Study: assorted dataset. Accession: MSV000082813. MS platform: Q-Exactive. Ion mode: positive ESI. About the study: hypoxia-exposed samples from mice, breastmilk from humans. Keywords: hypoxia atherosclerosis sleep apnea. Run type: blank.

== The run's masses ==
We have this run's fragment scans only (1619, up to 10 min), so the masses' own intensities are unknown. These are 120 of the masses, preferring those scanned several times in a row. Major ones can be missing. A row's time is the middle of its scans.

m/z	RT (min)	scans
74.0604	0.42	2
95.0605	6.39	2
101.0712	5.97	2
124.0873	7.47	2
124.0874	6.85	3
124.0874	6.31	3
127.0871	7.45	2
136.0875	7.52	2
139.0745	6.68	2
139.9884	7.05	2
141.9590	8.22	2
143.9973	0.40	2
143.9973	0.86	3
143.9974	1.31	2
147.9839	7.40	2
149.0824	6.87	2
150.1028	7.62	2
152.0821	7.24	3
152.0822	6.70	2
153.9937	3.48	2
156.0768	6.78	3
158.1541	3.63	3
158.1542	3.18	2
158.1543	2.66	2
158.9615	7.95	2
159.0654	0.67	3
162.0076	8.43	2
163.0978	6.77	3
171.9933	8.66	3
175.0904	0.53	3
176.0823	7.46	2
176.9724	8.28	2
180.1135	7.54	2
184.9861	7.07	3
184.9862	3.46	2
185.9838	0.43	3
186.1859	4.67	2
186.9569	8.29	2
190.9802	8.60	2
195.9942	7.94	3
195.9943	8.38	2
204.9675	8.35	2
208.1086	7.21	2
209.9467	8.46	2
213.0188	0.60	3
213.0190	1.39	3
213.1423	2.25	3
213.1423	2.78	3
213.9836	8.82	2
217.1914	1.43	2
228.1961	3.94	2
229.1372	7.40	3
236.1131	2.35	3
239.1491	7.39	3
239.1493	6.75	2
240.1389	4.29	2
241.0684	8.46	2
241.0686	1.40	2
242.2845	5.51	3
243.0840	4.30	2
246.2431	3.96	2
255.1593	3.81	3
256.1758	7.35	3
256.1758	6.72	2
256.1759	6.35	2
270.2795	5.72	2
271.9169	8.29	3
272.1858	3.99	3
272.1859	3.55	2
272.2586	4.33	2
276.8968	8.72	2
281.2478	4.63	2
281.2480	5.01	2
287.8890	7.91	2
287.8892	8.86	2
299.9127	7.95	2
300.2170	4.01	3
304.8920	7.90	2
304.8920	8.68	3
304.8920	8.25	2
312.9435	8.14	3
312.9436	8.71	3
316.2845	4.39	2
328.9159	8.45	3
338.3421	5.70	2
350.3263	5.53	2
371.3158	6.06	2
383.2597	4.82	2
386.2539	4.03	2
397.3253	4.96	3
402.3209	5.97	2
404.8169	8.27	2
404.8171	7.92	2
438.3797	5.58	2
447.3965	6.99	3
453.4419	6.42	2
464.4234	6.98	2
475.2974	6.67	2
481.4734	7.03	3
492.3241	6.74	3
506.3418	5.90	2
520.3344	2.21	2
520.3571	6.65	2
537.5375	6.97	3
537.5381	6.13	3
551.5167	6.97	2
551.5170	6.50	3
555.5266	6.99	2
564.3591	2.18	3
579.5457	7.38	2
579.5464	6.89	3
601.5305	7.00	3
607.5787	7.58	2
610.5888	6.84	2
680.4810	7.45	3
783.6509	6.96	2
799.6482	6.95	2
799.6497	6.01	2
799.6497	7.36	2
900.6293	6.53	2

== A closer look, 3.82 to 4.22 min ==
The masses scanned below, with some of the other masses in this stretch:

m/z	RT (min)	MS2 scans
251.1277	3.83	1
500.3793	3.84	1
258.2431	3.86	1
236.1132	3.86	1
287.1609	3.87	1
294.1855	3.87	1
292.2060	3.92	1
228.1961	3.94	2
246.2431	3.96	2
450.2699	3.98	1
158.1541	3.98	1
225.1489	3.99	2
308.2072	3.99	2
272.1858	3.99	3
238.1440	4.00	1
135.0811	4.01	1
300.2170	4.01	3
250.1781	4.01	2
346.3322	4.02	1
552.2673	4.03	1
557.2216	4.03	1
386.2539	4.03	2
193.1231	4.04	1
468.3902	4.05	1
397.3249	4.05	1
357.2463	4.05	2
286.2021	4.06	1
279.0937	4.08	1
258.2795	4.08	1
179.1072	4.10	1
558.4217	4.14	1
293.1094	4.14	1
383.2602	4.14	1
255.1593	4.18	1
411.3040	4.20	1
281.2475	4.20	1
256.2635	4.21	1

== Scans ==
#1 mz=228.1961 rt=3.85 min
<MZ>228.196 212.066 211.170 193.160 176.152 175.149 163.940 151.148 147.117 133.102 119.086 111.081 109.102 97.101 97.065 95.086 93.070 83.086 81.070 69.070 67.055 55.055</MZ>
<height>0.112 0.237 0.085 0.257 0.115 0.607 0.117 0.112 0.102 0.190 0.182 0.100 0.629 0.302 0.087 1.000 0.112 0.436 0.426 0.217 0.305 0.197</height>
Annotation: Composition C13H26NO2+; not identified further. Estimated probability 1.00.
Peak formulas, by exact mass:
55.055 C4H7+
67.055 C5H7+
69.070 C5H9+
81.070 C6H9+
83.086 C6H11+
93.070 C7H9+
95.086 C7H11+
97.065 C6H9O+
97.101 C7H13+
109.102 C8H13+
111.081 C7H11O+
119.086 C9H11+
133.102 C10H13+
147.117 C11H15+
151.148 C11H19+
175.149 C13H19+
193.160 C13H21O+
211.170 C13H23O2+
228.196 C13H26NO2+ (precursor)

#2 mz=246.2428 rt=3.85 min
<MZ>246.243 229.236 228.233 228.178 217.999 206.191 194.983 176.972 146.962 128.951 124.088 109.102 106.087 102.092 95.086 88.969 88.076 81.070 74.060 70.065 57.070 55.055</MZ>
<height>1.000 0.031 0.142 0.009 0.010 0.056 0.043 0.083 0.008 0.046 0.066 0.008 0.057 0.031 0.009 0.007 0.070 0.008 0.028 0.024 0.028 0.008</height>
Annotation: Composition C14H32NO2+; not identified further. Estimated probability 0.99.
Peak formulas, by exact mass:
55.055 C4H7+
57.070 C4H9+
81.070 C6H9+
95.086 C7H11+
109.102 C8H13+
228.233 C14H30NO+
246.243 C14H32NO2+ (precursor)

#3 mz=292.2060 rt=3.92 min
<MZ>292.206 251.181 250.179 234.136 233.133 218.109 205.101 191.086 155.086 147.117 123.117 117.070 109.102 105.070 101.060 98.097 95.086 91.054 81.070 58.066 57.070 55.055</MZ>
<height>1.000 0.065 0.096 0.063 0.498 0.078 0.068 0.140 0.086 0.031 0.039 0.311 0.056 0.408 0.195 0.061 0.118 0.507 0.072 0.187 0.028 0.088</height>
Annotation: Likely formula C21H25N ([M+H]+, ion C21H26N+). Estimated probability 0.93. Class: Dibenzocycloheptenes.
Ranked candidates:
CCN(C)CCC=C1c2ccccc2CCc2ccccc21 as [M+H]+, p=0.44
CC(C)NCCC=C1c2ccccc2CCc2ccccc21 as [M+H]+, p=0.17
C[N+](C)(C)CCC=C1c2ccccc2CCc2ccccc21 as [M]+, p=0.06
not listed, p=0.33
Peak formulas, by exact mass:
55.055 C4H7+
57.070 C4H9+
58.066 C3H8N+
81.070 C6H9+
91.054 C7H7+
95.086 C7H11+
98.097 C6H12N+
105.070 C8H9+
109.102 C8H13+
117.070 C9H9+
123.117 C9H15+
147.117 C11H15+
155.086 C12H11+
191.086 C15H11+
205.101 C16H13+
218.109 C17H14+•
233.133 C18H17+
251.181 C19H23+
292.206 C21H26N+ (precursor)

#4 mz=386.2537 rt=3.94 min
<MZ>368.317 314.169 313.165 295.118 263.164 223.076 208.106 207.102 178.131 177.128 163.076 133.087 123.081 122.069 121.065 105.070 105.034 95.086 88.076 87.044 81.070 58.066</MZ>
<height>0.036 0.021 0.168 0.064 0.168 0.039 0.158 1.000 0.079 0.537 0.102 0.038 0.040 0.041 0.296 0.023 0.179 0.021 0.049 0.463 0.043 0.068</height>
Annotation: Likely Cc1cc(CCC(=O)OCCOCCOCCO)cc(C(C)(C)C)c1O (C20H32O6, [M+NH4]+). Estimated probability 0.77. Class: Benzene and substituted derivatives.
Ranked candidates for C20H32O6 [M+NH4]+:
Cc1cc(CCC(=O)OCCOCCOCCO)cc(C(C)(C)C)c1O, p=0.77
not listed, p=0.23
Peak formulas, by exact mass:
81.070 C6H9+
87.044 C4H7O2+
105.034 C7H5O+
121.065 C8H9O+
123.081 C8H11O+
163.076 C10H11O2+
177.128 C12H17O+ from *Cc1cc(C)c(O)c(C(C)(C)C)c1
207.102 C12H15O3+
313.165 C16H25O6+ from *c1cc(CCC(=O)OCCOCCOCCO)cc(C)c1O

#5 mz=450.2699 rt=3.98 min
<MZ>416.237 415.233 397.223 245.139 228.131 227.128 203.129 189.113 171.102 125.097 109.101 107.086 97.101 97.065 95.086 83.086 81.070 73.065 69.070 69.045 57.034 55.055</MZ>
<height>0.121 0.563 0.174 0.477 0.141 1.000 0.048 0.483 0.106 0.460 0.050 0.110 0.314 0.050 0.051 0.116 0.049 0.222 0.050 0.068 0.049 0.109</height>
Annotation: Tentative composition C21H40NO9+.
Peak formulas, by exact mass:
55.055 C4H7+
57.034 C3H5O+
69.070 C5H9+
73.065 C4H9O+
81.070 C6H9+
83.086 C6H11+
95.086 C7H11+
97.065 C6H9O+
97.101 C7H13+
107.086 C8H11+
109.101 C8H13+
125.097 C8H13O+
171.102 C9H15O3+
189.113 C9H17O4+
203.129 C10H19O4+
227.128 C12H19O4+
245.139 C12H21O5+
397.223 C21H33O7+
415.233 C21H35O8+

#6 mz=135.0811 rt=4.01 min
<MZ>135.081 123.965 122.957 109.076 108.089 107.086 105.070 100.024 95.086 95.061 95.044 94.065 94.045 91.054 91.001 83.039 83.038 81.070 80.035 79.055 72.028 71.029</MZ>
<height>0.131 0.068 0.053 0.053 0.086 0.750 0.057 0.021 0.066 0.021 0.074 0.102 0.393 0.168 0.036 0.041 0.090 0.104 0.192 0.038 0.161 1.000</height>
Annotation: Likely formula C9H10O ([M+H]+, ion C9H11O+). Much of the strong signal is not assigned to this ion.

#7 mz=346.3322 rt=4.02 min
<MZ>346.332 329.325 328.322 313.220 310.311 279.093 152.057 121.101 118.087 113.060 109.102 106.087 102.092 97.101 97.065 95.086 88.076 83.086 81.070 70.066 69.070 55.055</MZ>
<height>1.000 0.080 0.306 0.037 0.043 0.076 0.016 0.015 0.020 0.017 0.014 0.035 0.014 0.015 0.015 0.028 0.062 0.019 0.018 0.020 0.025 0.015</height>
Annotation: Tentative composition C20H44NO3+. Estimated probability 0.84.
Peak formulas, by exact mass:
55.055 C4H7+
69.070 C5H9+
70.066 C4H8N+
81.070 C6H9+
83.086 C6H11+
88.076 C4H10NO+
95.086 C7H11+
97.065 C6H9O+
97.101 C7H13+
102.092 C5H12NO+
106.087 C4H12NO2+
109.102 C8H13+
113.060 C6H9O2+
118.087 C5H12NO2+
121.101 C9H13+
310.311 C20H40NO+
328.322 C20H42NO2+
346.332 C20H44NO3+ (precursor)

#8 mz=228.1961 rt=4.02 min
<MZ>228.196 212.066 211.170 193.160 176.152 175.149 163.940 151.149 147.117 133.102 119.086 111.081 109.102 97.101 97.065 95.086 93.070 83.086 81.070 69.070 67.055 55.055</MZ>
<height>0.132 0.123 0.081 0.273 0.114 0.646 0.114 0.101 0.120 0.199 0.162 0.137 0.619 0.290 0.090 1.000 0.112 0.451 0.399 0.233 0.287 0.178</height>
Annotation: Composition C13H26NO2+; not identified further. Estimated probability 1.00. Class: Fatty Acyls.
Peak formulas, by exact mass:
55.055 C4H7+
67.055 C5H7+
69.070 C5H9+
81.070 C6H9+
83.086 C6H11+
93.070 C7H9+
95.086 C7H11+
97.065 C6H9O+
97.101 C7H13+
109.102 C8H13+
111.081 C7H11O+
119.086 C9H11+
133.102 C10H13+
147.117 C11H15+
151.149 C11H19+
175.149 C13H19+
193.160 C13H21O+
211.170 C13H23O2+
228.196 C13H26NO2+ (precursor)

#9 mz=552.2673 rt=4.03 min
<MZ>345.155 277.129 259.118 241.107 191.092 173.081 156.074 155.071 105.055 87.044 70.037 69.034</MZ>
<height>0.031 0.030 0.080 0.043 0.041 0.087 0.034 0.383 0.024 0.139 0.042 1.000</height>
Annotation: Likely CC(O)CC(=O)OC(C)CC(=O)OC(C)CC(=O)OC(C)CC(=O)OC(C)CC(=O)OC(C)CC(=O)O (C24H38O13, [M+NH4]+). Estimated probability 0.79. Class: Carboxylic acids and derivatives.
Ranked candidates for C24H38O13 [M+NH4]+:
CC(O)CC(=O)OC(C)CC(=O)OC(C)CC(=O)OC(C)CC(=O)OC(C)CC(=O)OC(C)CC(=O)O, p=0.79
not listed, p=0.21
Peak formulas, by exact mass:
69.034 C4H5O+
87.044 C4H7O2+
155.071 C8H11O3+
173.081 C8H13O4+
191.092 C8H15O5+
241.107 C12H17O5+
259.118 C12H19O6+

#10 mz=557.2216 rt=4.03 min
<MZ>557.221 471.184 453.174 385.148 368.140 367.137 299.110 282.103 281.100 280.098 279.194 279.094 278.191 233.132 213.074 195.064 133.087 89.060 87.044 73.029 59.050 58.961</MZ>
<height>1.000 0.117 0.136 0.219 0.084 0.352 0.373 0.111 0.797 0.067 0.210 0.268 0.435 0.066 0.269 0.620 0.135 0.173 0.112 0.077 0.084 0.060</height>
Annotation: Elutes with scan 9, and the two masses fit one molecule, C24H38O13, as [M+NH4]+ there and [M+Na]+ here. That would make the ion C24H38NaO13+.
Peak formulas, by exact mass:
59.050 C3H7O+
73.029 C3H5O2+
87.044 C4H7O2+
89.060 C4H9O2+
133.087 C6H13O3+
195.064 C8H12NaO4+
213.074 C8H14NaO5+
233.132 C18H17+
281.100 C12H18NaO6+
299.110 C12H20NaO7+
367.137 C16H24NaO8+
385.148 C16H26NaO9+
453.174 C20H30NaO10+
471.184 C20H32NaO11+
557.221 C24H38NaO13+ (precursor)

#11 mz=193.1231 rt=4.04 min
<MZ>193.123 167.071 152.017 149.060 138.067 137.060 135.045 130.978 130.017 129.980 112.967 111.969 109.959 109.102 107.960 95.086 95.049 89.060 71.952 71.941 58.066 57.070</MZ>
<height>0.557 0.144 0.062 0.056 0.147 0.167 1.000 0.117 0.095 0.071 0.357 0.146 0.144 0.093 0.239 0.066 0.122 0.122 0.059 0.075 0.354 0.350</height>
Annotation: Composition C12H17O2+; not identified further. Estimated probability 0.94.
Ranked candidates for C12H16O2 [M+H]+:
Benzyl isovalerate, CC(C)CC(=O)OCc1ccccc1, p=0.17
butyl 4-methylbenzoate, CCCCOC(=O)c1ccc(C)cc1, p=0.05
not listed, p=0.78
Peak formulas, by exact mass:
57.070 C4H9+
95.049 C6H7O+
95.086 C7H11+
109.102 C8H13+
135.045 C8H7O2+
137.060 C8H9O2+
138.067 C8H10O2+•
149.060 C9H9O2+
193.123 C12H17O2+ (precursor)

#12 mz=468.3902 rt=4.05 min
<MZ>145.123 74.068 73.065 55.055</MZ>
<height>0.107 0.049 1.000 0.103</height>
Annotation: Tentative composition C24H54NO7+. Estimated probability 0.61.
Ranked candidates for C24H50O7 [M+NH4]+:
OCCCCOCCCCOCCCCOCCCCOCCCCOCCCCO, p=0.49
not listed, p=0.51
Peak formulas, by exact mass:
55.055 C4H7+
73.065 C4H9O+
145.123 C8H17O2+

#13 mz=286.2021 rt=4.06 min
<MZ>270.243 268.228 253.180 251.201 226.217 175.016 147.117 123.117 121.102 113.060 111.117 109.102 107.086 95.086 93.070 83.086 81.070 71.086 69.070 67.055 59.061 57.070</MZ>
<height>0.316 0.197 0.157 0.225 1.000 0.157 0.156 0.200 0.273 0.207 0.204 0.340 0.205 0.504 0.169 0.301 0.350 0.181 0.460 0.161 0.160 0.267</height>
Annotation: Tentative composition C15H28NO4+. Estimated probability 0.83.
Peak formulas, by exact mass:
57.070 C4H9+
67.055 C5H7+
69.070 C5H9+
71.086 C5H11+
81.070 C6H9+
83.086 C6H11+
93.070 C7H9+
95.086 C7H11+
107.086 C8H11+
109.102 C8H13+
111.117 C8H15+
113.060 C6H9O2+
121.102 C9H13+
123.117 C9H15+
147.117 C11H15+

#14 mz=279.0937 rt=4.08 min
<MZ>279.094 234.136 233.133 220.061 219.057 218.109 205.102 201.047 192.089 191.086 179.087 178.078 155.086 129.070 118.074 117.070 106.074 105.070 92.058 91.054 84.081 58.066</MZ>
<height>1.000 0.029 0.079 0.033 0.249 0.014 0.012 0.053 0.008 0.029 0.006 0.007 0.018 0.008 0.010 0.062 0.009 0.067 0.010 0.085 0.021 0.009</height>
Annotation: Tentative composition C18H16OP+.

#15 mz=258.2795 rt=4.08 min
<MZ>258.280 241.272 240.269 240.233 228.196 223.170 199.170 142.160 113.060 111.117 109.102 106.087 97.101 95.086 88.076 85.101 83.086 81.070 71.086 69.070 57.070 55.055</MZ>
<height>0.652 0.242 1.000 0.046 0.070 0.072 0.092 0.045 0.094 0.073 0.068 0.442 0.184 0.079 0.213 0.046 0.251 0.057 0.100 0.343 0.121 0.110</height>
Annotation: Likely formula C16H35NO ([M+H]+, ion C16H36NO+). Estimated probability 0.91.
Ranked candidates for C16H35NO [M+H]+:
1-aminohexadecan-2-ol, CCCCCCCCCCCCCCC(O)CN, p=0.22
CCCCCCCCCCCCC(O)CCCN (in silico), p=0.03
not listed, p=0.75
Peak formulas, by exact mass:
55.055 C4H7+
57.070 C4H9+
69.070 C5H9+
71.086 C5H11+
81.070 C6H9+
83.086 C6H11+
85.101 C6H13+
88.076 C4H10NO+
95.086 C7H11+
97.101 C7H13+
109.102 C8H13+
111.117 C8H15+
142.160 C9H20N+
240.269 C16H34N+
258.280 C16H36NO+ (precursor)

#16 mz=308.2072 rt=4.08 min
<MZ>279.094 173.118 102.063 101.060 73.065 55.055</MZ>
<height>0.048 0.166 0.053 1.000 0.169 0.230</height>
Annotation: Likely formula C14H26O6 ([M+NH4]+, ion C14H30NO6+). Estimated probability 0.98.
Peak formulas, by exact mass:
55.055 C4H7+
73.065 C4H9O+
101.060 C5H9O2+
173.118 C9H17O3+

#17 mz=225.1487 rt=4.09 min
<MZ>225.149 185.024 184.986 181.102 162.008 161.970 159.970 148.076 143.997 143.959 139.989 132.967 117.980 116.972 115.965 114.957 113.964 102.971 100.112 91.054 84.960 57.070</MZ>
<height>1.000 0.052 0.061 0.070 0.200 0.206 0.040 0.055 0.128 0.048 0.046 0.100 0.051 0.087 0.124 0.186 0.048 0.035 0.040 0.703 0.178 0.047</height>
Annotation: Tentative composition C13H21O3+. The call may need more than this one scan.

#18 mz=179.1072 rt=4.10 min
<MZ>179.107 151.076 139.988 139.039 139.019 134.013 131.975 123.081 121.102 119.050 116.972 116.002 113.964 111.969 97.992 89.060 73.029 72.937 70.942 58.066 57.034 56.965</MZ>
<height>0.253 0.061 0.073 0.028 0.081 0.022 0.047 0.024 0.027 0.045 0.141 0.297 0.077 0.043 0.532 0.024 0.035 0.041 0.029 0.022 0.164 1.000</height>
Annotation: Tentative composition C11H15O2+. The call may need more than this one scan. Much of the strong signal is not assigned to this ion.

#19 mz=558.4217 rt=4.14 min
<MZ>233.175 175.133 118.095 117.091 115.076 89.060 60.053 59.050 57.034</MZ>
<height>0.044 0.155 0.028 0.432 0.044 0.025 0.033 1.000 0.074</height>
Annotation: [M+NH4]+ of C27H56O10: PPG (9), CC(O)COC(C)COC(C)COC(C)COC(C)COC(C)COC(C)COC(C)COC(C)CO. Estimated probability 0.97. Class: Organooxygen compounds.
Ranked candidates for C27H56O10 [M+NH4]+:
PPG (9), CC(O)COC(C)COC(C)COC(C)COC(C)COC(C)COC(C)COC(C)COC(C)CO, p=0.97
not listed, p=0.03
Peak formulas, by exact mass:
57.034 C3H5O+
59.050 C3H7O+
115.076 C6H11O2+
117.091 C6H13O2+
175.133 C9H19O3+
233.175 C12H25O4+

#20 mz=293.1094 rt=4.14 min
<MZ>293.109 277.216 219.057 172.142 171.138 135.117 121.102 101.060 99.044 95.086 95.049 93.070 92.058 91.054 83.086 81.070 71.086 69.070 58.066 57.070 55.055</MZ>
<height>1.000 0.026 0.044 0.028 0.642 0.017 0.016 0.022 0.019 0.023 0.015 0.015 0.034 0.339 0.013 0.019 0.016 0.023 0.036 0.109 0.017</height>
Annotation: By mass alone: 91.054 C7H7+, 58.066 C3H8N+, 57.070 C4H9+. Commonly read as 91.054 (benzyl or tropylium), though other structures fit.

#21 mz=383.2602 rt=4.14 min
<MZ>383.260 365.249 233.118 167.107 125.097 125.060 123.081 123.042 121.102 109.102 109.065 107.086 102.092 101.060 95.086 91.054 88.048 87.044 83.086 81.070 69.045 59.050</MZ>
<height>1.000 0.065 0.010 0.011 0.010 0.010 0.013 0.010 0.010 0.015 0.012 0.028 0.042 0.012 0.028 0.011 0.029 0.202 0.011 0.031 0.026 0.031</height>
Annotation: Precursor loses H2O to 365.249. By mass alone: 121.102 C9H13+, 109.102 C8H13+, 109.065 C7H9O+, 107.086 C8H11+, 95.086 C7H11+, 91.054 C7H7+, 87.044 C4H7O2+, 83.086 C6H11+, 81.070 C6H9+, 69.045 C3H5N2+, 59.050 C3H7O+.

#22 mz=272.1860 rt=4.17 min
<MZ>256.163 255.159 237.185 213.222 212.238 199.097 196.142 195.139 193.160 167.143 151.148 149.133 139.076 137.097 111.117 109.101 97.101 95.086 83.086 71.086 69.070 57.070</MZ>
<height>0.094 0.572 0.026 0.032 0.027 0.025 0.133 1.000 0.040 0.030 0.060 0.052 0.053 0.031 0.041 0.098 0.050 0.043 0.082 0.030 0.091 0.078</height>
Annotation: Composition C14H26NO4+; not identified further. Estimated probability 1.00.
Peak formulas, by exact mass:
57.070 C4H9+
69.070 C5H9+
83.086 C6H11+
95.086 C7H11+
97.101 C7H13+
109.101 C8H13+
111.117 C8H15+
139.076 C8H11O2+
149.133 C11H17+
151.148 C11H19+
193.160 C13H21O+
195.139 C12H19O2+
255.159 C14H23O4+

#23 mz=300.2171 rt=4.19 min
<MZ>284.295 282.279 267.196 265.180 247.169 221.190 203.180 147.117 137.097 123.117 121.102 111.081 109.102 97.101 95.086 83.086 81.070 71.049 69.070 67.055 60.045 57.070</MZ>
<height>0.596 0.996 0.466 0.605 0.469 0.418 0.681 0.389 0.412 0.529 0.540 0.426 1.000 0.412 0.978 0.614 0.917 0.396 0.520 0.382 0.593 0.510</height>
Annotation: Tentative composition C16H30NO4+. This scan alone may not settle the call. Estimated probability 0.89.
Peak formulas, by exact mass:
57.070 C4H9+
67.055 C5H7+
69.070 C5H9+
71.049 C4H7O+
81.070 C6H9+
83.086 C6H11+
95.086 C7H11+
97.101 C7H13+
109.102 C8H13+
111.081 C7H11O+
121.102 C9H13+
123.117 C9H15+
137.097 C9H13O+
147.117 C11H15+
203.180 C15H23+
221.190 C15H25O+
247.169 C16H23O2+
265.180 C16H25O3+

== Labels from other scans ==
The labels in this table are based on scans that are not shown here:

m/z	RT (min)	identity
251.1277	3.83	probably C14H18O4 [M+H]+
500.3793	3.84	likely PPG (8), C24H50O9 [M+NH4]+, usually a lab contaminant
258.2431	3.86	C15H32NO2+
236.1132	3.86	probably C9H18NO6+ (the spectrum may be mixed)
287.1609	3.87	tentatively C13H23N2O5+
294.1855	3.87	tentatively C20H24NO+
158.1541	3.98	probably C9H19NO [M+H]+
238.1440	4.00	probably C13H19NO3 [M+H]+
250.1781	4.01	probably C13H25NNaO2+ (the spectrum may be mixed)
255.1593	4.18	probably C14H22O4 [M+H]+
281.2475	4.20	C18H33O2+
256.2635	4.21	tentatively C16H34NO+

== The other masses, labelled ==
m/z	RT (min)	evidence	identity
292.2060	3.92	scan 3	probably C21H25N [M+H]+
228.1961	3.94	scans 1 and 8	C13H26NO2+
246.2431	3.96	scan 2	C14H32NO2+
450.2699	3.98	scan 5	tentatively C21H40NO9+
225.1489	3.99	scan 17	tentatively C13H21O3+
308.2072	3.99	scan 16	probably C14H26O6 [M+NH4]+
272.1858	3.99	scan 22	C14H26NO4+
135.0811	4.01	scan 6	probably C9H10O [M+H]+ (the spectrum may be mixed)
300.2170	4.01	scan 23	tentatively C16H30NO4+
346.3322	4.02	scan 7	tentatively C20H44NO3+
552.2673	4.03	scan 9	likely CC(O)CC(=O)OC(C)CC(=O)OC(C)CC(=O)OC(C)CC(=O)OC(C)CC(=O)OC(C)CC(=O)O, C24H38O13 [M+NH4]+, usually a lab contaminant
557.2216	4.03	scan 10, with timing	probably [M+Na]+ of the molecule that gives 552.2673 (C24H38O13), usually a lab contaminant
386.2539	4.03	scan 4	likely Cc1cc(CCC(=O)OCCOCCOCCO)cc(C(C)(C)C)c1O, C20H32O6 [M+NH4]+, usually a lab contaminant
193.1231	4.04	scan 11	C12H17O2+
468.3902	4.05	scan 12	tentatively C24H54NO7+
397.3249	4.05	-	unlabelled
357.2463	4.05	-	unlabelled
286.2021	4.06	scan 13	tentatively C15H28NO4+
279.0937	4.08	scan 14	tentatively C18H16OP+
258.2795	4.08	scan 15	probably C16H35NO [M+H]+
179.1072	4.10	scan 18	tentatively C11H15O2+ (the spectrum may be mixed)
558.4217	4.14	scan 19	PPG (9), C27H56O10 [M+NH4]+, usually a lab contaminant
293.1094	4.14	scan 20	unlabelled
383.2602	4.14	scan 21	unlabelled
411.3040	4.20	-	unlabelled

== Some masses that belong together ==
- At 4.03 min, 2 masses probably come from one molecule, likely CC(O)CC(=O)OC(C)CC(=O)OC(C)CC(=O)OC(C)CC(=O)OC(C)CC(=O)OC(C)CC(=O)O (C24H38O13), usually a lab contaminant: 552.2673 [M+NH4]+ and 557.2216 [M+Na]+.